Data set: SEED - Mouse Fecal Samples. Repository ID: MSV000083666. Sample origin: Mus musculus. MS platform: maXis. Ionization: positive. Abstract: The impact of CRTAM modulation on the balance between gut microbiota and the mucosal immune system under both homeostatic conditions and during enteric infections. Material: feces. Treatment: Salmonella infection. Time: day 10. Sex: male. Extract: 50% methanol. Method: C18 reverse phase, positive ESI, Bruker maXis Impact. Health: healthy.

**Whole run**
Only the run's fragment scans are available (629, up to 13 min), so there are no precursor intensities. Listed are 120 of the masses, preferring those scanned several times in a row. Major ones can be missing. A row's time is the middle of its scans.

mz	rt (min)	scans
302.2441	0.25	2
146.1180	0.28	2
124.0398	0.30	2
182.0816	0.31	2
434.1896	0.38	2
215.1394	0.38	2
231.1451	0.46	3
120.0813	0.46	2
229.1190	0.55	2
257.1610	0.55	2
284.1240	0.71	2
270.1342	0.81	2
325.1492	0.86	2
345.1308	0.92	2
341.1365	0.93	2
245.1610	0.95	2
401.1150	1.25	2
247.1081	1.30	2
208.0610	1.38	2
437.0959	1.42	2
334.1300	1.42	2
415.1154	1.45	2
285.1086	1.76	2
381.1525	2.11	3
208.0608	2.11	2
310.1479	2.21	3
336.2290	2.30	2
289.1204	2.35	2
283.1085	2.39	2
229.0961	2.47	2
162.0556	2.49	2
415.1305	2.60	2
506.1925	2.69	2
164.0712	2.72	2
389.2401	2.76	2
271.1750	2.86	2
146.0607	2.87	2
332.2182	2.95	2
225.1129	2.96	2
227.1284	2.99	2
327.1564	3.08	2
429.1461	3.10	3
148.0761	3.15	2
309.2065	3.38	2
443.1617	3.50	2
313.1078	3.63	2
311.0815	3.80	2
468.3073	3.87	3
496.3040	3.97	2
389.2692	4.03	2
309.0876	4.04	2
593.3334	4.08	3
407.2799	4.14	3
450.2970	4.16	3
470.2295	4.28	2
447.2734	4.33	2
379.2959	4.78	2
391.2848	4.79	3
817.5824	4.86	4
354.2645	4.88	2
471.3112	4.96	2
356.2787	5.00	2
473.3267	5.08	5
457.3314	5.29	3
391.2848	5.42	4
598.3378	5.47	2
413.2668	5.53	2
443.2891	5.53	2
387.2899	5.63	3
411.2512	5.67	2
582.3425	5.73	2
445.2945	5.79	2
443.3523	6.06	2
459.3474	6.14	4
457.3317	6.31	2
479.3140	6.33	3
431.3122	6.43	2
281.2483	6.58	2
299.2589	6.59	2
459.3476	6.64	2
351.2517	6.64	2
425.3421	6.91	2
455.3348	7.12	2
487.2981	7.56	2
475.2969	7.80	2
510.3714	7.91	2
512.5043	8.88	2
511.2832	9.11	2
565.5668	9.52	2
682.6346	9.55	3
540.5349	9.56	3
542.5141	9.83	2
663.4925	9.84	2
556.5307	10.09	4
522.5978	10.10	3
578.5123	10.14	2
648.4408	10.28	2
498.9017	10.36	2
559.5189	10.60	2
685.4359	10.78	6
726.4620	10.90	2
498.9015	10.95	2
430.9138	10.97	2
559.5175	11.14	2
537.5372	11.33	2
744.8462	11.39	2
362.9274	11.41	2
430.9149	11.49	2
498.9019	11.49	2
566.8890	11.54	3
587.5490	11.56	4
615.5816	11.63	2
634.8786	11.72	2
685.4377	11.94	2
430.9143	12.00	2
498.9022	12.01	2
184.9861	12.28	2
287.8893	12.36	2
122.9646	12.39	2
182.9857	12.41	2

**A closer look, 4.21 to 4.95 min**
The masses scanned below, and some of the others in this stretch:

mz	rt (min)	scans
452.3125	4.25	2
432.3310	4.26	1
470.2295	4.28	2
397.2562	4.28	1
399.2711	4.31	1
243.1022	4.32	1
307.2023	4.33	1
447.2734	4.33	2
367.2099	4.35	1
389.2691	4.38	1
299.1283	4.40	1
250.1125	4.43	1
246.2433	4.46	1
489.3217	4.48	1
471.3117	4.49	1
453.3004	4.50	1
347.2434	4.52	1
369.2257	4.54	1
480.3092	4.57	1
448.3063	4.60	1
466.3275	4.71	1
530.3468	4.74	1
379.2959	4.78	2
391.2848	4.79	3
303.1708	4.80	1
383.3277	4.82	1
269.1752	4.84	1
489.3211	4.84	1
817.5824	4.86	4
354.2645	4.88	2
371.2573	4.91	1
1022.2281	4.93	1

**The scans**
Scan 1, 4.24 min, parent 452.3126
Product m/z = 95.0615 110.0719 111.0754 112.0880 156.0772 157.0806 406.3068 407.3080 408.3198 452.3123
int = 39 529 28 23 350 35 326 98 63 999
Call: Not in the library, but it fragments like FA 18:2 amide of histidine offset by +34.0055 = +H2O2. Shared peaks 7, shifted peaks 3. That gives C24H41N3O5 ([M+H]+). Suggests two hydroxyls across a double bond. The formula is firmer than the structure.
Peak formulas, by exact mass:
- 95.0615 C5H7N2+
- 110.0719 C5H8N3+
- 112.0880 C5H10N3+
- 156.0772 C6H10N3O2+
- 406.3068 C23H40N3O3+ loss of CH2O2
- 452.3123 C24H42N3O5+ precursor

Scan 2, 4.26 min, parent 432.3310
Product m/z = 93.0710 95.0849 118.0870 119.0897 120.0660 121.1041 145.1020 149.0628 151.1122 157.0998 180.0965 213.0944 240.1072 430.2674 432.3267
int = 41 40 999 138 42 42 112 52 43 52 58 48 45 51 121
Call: Small ions: 145.1020 C11H13+, 118.0870 C5H12NO2+. Candidate ion formulas, none certain: C23H46NO6+, score 0.16. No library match.

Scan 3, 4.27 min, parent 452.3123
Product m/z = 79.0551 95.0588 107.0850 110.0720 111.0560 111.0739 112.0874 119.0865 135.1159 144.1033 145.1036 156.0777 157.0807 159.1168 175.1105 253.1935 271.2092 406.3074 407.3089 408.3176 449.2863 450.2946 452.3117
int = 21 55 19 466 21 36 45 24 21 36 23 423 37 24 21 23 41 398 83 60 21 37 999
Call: C24H42N3O5+; most likely C24H41N3O5 as [M+H]+. No structure assigned. (p = 0.92). Likely class: Carboxylic acids and derivatives.
Possible structures for C24H41N3O5 [M+H]+ (probability):
- O=C(O)CCCCCCCCCCCCCCCCC(=O)NC(Cc1cnc[nH]1)C(=O)O (in silico), p=0.12
- O=C(CCCCCCCC1OC1CCCCCCCCO)NC(Cc1cnc[nH]1)C(=O)O (in silico), p=0.04
- not listed, p=0.84
Peak formulas, by exact mass:
- 79.0551 C6H7+
- 107.0850 C8H11+
- 110.0720 C5H8N3+
- 111.0560 C5H7N2O+
- 112.0874 C5H10N3+
- 119.0865 C9H11+
- 144.1033 C7H14NO2+
- 156.0777 C6H10N3O2+
- 159.1168 C12H15+
- 406.3074 C23H40N3O3+ loss of CH2O2
- 452.3117 C24H42N3O5+ precursor

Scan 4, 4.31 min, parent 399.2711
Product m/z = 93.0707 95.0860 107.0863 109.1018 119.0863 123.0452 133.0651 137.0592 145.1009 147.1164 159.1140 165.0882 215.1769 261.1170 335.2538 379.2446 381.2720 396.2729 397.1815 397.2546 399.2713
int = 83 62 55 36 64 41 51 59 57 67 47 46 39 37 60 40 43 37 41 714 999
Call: Small ions: 145.1009 C11H13+, 123.0452 C7H7O2+, 119.0863 C9H11+, 109.1018 C8H13+, 107.0863 C8H11+, 95.0860 C7H11+, 93.0707 C7H9+. No formula scored well. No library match.

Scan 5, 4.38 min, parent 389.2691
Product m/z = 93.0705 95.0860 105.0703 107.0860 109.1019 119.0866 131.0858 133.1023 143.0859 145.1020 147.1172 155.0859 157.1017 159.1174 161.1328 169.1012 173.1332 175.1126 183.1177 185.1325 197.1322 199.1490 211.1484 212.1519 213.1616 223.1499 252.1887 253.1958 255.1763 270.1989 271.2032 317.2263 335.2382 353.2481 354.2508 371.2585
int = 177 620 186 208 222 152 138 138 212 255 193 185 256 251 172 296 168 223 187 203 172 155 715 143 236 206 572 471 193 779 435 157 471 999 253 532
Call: Composition C24H37O4+; not identified further. (p = 1.00). Likely class: Steroids and steroid derivatives.
Peak formulas, by exact mass:
- 93.0705 C7H9+
- 95.0860 C7H11+
- 105.0703 C8H9+
- 107.0860 C8H11+
- 109.1019 C8H13+
- 119.0866 C9H11+
- 131.0858 C10H11+
- 133.1023 C10H13+
- 143.0859 C11H11+
- 145.1020 C11H13+
- 147.1172 C11H15+
- 155.0859 C12H11+
- 157.1017 C12H13+
- 159.1174 C12H15+
- 161.1328 C12H17+
- 169.1012 C13H13+
- 173.1332 C13H17+
- 175.1126 C12H15O+
- 183.1177 C14H15+
- 185.1325 C14H17+
- 199.1490 C15H19+
- 211.1484 C16H19+
- 252.1887 C19H24+•
- 253.1958 C19H25+
- 255.1763 C18H23O+
- 270.1989 C19H26O+•
- 317.2263 C24H29+
- 335.2382 C24H31O+ loss of 3 H2O
- 353.2481 C24H33O2+ loss of 2 H2O
- 371.2585 C24H35O3+ loss of H2O

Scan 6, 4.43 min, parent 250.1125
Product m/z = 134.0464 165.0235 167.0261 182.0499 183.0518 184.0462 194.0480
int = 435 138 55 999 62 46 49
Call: C11H16N5S+; most likely C11H15N5S as [M+H]+. No structure assigned. (p = 0.98).
Possible structures for C11H15N5S [M+H]+ (probability):
- N-(3-methylbut-2-enyl)-2-methylsulfanyl-7H-purin-6-amine, CSc1nc(NCC=C(C)C)c2[nH]cnc2n1, p=0.34
- not listed, p=0.66
Peak formulas, by exact mass:
- 134.0464 C5H4N5+
- 165.0235 C6H5N4S+ loss of C5H11N
- 182.0499 C6H8N5S+ loss of C5H8

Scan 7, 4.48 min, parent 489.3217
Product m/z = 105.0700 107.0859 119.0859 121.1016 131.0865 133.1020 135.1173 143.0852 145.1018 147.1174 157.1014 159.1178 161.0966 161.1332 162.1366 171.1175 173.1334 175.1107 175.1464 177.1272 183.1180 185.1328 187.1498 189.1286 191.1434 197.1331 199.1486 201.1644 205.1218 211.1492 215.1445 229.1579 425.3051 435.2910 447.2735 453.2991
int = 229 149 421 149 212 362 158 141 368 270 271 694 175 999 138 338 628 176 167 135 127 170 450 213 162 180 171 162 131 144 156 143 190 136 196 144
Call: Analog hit: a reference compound | CC1CCC2(C(=O)O)CCC3(C)C(=CCC4C5(C)C(O)C(O)C(O)C(C)(C)C5CCC43C)C2C1(C)O | [M+H]+ | delta -16.0313 | -CH4. (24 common, 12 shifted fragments) That gives C29H44O6 ([M+H]+). The formula is firmer than the structure.
Peak formulas, by exact mass:
- 105.0700 C8H9+
- 107.0859 C8H11+
- 119.0859 C9H11+
- 121.1016 C9H13+
- 131.0865 C10H11+
- 133.1020 C10H13+
- 135.1173 C10H15+
- 143.0852 C11H11+
- 145.1018 C11H13+
- 147.1174 C11H15+
- 157.1014 C12H13+
- 159.1178 C12H15+
- 161.1332 C12H17+
- 171.1175 C13H15+
- 173.1334 C13H17+
- 183.1180 C14H15+
- 185.1328 C14H17+
- 187.1498 C14H19+
- 189.1286 C13H17O+
- 191.1434 C13H19O+
- 197.1331 C15H17+
- 199.1486 C15H19+
- 201.1644 C15H21+
- 215.1445 C15H19O+
- 425.3051 C28H41O3+ loss of CH2O2 + H2O
- 435.2910 C29H39O3+ loss of 3 H2O

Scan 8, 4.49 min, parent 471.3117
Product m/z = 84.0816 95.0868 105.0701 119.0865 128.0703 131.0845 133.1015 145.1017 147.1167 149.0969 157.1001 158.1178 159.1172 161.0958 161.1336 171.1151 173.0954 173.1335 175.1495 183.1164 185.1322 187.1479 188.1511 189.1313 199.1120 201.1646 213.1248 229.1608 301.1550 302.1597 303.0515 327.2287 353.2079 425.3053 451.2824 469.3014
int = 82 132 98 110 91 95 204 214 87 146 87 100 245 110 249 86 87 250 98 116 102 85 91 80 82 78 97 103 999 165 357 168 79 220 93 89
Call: Ion formula probably C29H43O5+.

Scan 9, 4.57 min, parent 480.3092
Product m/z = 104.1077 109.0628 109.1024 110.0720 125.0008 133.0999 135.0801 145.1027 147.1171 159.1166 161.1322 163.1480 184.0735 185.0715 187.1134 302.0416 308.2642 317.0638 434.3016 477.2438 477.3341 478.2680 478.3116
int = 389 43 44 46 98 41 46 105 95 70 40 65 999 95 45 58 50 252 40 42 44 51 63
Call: [M+H]+ of LPC 15:1, C23H46NO7P (rule-based lipid annotation).
Peak formulas, by exact mass:
- 104.1077 C5H14NO+
- 109.1024 C8H13+
- 125.0008 C2H6O4P+
- 135.0801 C9H11O+
- 147.1171 C11H15+
- 159.1166 C12H15+
- 161.1322 C12H17+
- 163.1480 C12H19+
- 184.0735 C5H15NO4P+

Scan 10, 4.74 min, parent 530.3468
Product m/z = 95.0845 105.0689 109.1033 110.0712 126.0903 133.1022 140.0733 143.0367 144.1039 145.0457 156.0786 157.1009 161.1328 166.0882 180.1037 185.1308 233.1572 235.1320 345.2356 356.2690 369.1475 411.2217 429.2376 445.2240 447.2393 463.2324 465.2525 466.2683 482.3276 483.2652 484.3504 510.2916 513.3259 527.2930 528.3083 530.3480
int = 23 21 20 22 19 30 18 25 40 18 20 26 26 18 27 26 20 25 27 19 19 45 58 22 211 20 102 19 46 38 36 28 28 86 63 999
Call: Small ions: 161.1328 C12H17+, 133.1022 C10H13+, 110.0712 C5H8N3+. No formula scored well. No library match.

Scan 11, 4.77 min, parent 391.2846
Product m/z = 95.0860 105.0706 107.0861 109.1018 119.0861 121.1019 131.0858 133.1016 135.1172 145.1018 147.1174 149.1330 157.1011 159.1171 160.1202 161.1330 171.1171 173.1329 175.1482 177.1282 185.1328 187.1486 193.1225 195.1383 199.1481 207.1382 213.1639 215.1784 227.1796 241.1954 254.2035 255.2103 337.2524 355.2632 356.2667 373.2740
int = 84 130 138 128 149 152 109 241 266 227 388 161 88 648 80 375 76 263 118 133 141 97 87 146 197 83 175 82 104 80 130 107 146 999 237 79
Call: C24H39O4+; most likely C24H38O4 as [M+H]+. No structure assigned. (p = 0.81).
Possible structures (probability):
- CC(CCC(=O)O)C1CCC2C3CC(=O)C4CC(O)CCC4(C)C3CCC12C as [M+H]+, p=0.16
- 3beta,7beta-Dihydroxychol-5-en-24-oic Acid, CC(CCC(=O)O)C1CCC2C3C(O)C=C4CC(O)CCC4(C)C3CCC12C as [M+H]+, p=0.06
- Muricholic acid, CC(CCC(=O)O)C1CCC2C3C(O)C(O)C4CC(O)CCC4(C)C3CCC12C as [M+H-H2O]+, p=0.04
- 12alpha-hydroxy-3-oxo-5beta-cholan-24-oate, CC(CCC(=O)O)C1CCC2C3CCC4CC(=O)CCC4(C)C3CC(O)C12C as [M+H]+, p=0.04
- not listed, p=0.70
Peak formulas, by exact mass:
- 95.0860 C7H11+
- 105.0706 C8H9+
- 107.0861 C8H11+
- 109.1018 C8H13+
- 119.0861 C9H11+
- 121.1019 C9H13+
- 131.0858 C10H11+
- 133.1016 C10H13+
- 135.1172 C10H15+
- 145.1018 C11H13+
- 147.1174 C11H15+
- 149.1330 C11H17+
- 157.1011 C12H13+
- 159.1171 C12H15+
- 161.1330 C12H17+
- 171.1171 C13H15+
- 173.1329 C13H17+
- 175.1482 C13H19+
- 177.1282 C12H17O+
- 185.1328 C14H17+
- 187.1486 C14H19+
- 193.1225 C12H17O2+
- 195.1383 C12H19O2+
- 199.1481 C15H19+
- 207.1382 C13H19O2+
- 213.1639 C16H21+
- 227.1796 C17H23+
- 241.1954 C18H25+
- 254.2035 C19H26+•
- 337.2524 C24H33O+ loss of 3 H2O
- 355.2632 C24H35O2+ loss of 2 H2O
- 373.2740 C24H37O3+ loss of H2O

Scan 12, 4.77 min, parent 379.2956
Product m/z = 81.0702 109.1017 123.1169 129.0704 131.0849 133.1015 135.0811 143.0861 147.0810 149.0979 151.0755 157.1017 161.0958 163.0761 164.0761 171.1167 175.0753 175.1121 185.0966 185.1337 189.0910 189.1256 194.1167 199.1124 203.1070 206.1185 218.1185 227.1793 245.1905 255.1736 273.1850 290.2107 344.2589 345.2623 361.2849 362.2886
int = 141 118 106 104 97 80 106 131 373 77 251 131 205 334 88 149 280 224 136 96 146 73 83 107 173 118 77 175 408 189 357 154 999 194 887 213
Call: C22H39N2O3+; most likely C22H38N2O3 as [M+H]+. No structure assigned. (p = 0.88).
Peak formulas, by exact mass:
- 81.0702 C6H9+
- 109.1017 C8H13+
- 123.1169 C9H15+
- 129.0704 C10H9+
- 133.1015 C10H13+
- 135.0811 C9H11O+
- 143.0861 C11H11+
- 147.0810 C10H11O+
- 151.0755 C9H11O2+
- 157.1017 C12H13+
- 161.0958 C11H13O+
- 163.0761 C10H11O2+
- 171.1167 C13H15+
- 175.0753 C11H11O2+
- 175.1121 C12H15O+
- 185.0966 C13H13O+
- 185.1337 C14H17+
- 189.0910 C12H13O2+
- 199.1124 C14H15O+
- 203.1070 C13H15O2+
- 206.1185 C12H16NO2+
- 245.1905 C17H25O+
- 344.2589 C22H34NO2+ loss of H2O + NH3
- 361.2849 C22H37N2O2+ loss of H2O

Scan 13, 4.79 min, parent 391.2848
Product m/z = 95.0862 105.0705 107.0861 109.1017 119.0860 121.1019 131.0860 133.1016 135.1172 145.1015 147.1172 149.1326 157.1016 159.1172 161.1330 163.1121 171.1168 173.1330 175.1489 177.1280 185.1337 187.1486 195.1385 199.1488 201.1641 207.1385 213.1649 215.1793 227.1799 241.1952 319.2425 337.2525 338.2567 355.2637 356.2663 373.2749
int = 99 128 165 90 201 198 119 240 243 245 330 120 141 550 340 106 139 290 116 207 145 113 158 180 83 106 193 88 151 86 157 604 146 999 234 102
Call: C24H39O4+; most likely C24H38O4 as [M+H]+. No structure assigned. (p = 0.81). Likely class: Steroids and steroid derivatives.
Possible structures (probability):
- CC(CCC(=O)O)C1CCC2C3CC(=O)C4CC(O)CCC4(C)C3CCC12C as [M+H]+, p=0.16
- 3beta,7beta-Dihydroxychol-5-en-24-oic Acid, CC(CCC(=O)O)C1CCC2C3C(O)C=C4CC(O)CCC4(C)C3CCC12C as [M+H]+, p=0.06
- Muricholic acid, CC(CCC(=O)O)C1CCC2C3C(O)C(O)C4CC(O)CCC4(C)C3CCC12C as [M+H-H2O]+, p=0.04
- 12alpha-hydroxy-3-oxo-5beta-cholan-24-oate, CC(CCC(=O)O)C1CCC2C3CCC4CC(=O)CCC4(C)C3CC(O)C12C as [M+H]+, p=0.04
- not listed, p=0.70
Peak formulas, by exact mass:
- 95.0862 C7H11+
- 105.0705 C8H9+
- 107.0861 C8H11+
- 109.1017 C8H13+
- 119.0860 C9H11+
- 121.1019 C9H13+
- 131.0860 C10H11+
- 133.1016 C10H13+
- 135.1172 C10H15+
- 145.1015 C11H13+
- 147.1172 C11H15+
- 149.1326 C11H17+
- 157.1016 C12H13+
- 159.1172 C12H15+
- 161.1330 C12H17+
- 163.1121 C11H15O+
- 171.1168 C13H15+
- 173.1330 C13H17+
- 175.1489 C13H19+
- 177.1280 C12H17O+
- 185.1337 C14H17+
- 187.1486 C14H19+
- 195.1385 C12H19O2+
- 199.1488 C15H19+
- 201.1641 C15H21+
- 207.1385 C13H19O2+
- 213.1649 C16H21+
- 215.1793 C16H23+
- 227.1799 C17H23+
- 241.1952 C18H25+
- 319.2425 C24H31+
- 337.2525 C24H33O+ loss of 3 H2O
- 355.2637 C24H35O2+ loss of 2 H2O
- 373.2749 C24H37O3+ loss of H2O

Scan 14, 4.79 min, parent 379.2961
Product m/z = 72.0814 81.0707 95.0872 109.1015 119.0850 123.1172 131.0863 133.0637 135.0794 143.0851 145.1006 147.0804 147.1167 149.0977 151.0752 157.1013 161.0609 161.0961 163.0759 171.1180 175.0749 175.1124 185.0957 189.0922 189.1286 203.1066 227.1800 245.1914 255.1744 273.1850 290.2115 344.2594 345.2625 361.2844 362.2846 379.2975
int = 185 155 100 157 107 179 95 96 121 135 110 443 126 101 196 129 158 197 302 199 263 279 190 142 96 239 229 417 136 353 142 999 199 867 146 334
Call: Ion formula probably C22H39N2O3+. (p = 0.54).
Peak formulas, by exact mass:
- 72.0814 C4H10N+
- 81.0707 C6H9+
- 109.1015 C8H13+
- 119.0850 C9H11+
- 123.1172 C9H15+
- 131.0863 C10H11+
- 143.0851 C11H11+
- 147.0804 C10H11O+
- 147.1167 C11H15+
- 151.0752 C9H11O2+
- 157.1013 C12H13+
- 161.0609 C10H9O2+
- 161.0961 C11H13O+
- 163.0759 C10H11O2+
- 171.1180 C13H15+
- 175.1124 C12H15O+
- 189.0922 C12H13O2+
- 189.1286 C13H17O+
- 203.1066 C13H15O2+
- 245.1914 C17H25O+
- 290.2115 C18H28NO2+ loss of C4H11NO
- 344.2594 C22H34NO2+ loss of H2O + NH3
- 361.2844 C22H37N2O2+ loss of H2O
- 379.2975 C22H39N2O3+ precursor

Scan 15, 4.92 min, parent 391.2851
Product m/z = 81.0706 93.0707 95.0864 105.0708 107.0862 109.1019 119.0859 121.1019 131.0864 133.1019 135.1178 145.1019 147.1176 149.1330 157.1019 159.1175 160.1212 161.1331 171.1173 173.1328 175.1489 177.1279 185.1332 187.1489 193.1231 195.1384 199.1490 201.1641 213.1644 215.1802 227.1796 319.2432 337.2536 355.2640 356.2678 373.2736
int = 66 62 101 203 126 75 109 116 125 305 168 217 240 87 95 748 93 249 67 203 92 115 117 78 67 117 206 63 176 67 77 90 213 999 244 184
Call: Composition C24H39O4+; not identified further. (p = 1.00).
Peak formulas, by exact mass:
- 81.0706 C6H9+
- 93.0707 C7H9+
- 95.0864 C7H11+
- 105.0708 C8H9+
- 107.0862 C8H11+
- 109.1019 C8H13+
- 119.0859 C9H11+
- 121.1019 C9H13+
- 131.0864 C10H11+
- 133.1019 C10H13+
- 135.1178 C10H15+
- 145.1019 C11H13+
- 147.1176 C11H15+
- 149.1330 C11H17+
- 157.1019 C12H13+
- 159.1175 C12H15+
- 161.1331 C12H17+
- 171.1173 C13H15+
- 173.1328 C13H17+
- 175.1489 C13H19+
- 177.1279 C12H17O+
- 185.1332 C14H17+
- 187.1489 C14H19+
- 193.1231 C12H17O2+
- 195.1384 C12H19O2+
- 199.1490 C15H19+
- 201.1641 C15H21+
- 213.1644 C16H21+
- 215.1802 C16H23+
- 227.1796 C17H23+
- 319.2432 C24H31+
- 337.2536 C24H33O+ loss of 3 H2O
- 355.2640 C24H35O2+ loss of 2 H2O
- 373.2736 C24H37O3+ loss of H2O

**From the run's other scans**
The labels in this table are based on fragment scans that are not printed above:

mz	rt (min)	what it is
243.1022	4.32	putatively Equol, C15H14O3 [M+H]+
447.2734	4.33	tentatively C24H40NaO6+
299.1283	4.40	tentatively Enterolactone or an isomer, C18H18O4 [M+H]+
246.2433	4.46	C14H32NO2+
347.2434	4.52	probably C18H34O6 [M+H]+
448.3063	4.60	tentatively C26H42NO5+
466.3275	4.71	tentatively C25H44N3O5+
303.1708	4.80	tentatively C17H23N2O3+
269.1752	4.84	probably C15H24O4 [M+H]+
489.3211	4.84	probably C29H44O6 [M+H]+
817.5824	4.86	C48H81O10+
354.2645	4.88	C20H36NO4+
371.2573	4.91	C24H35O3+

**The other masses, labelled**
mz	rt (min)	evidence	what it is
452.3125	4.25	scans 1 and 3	probably C24H41N3O5 [M+H]+
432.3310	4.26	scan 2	no label
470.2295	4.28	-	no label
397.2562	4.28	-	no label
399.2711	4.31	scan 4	no label
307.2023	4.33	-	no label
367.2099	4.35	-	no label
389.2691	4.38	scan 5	C24H37O4+
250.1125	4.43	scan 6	probably C11H15N5S [M+H]+
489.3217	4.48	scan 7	probably C29H44O6 [M+H]+
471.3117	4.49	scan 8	tentatively C29H43O5+
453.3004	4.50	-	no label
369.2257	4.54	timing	probably [M+Na]+ of the molecule that gives 347.2434 (C18H34O6)
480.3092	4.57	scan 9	LPC 15:1, C23H46NO7P [M+H]+
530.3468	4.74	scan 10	no label
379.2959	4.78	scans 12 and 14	probably C22H38N2O3 [M+H]+
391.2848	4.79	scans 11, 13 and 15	probably C24H38O4 [M+H]+
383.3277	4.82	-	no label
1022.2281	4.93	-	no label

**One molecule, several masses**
- At 4.52 min, 2 masses probably come from one molecule, C18H34O6: 347.2434 [M+H]+ and 369.2257 [M+Na]+.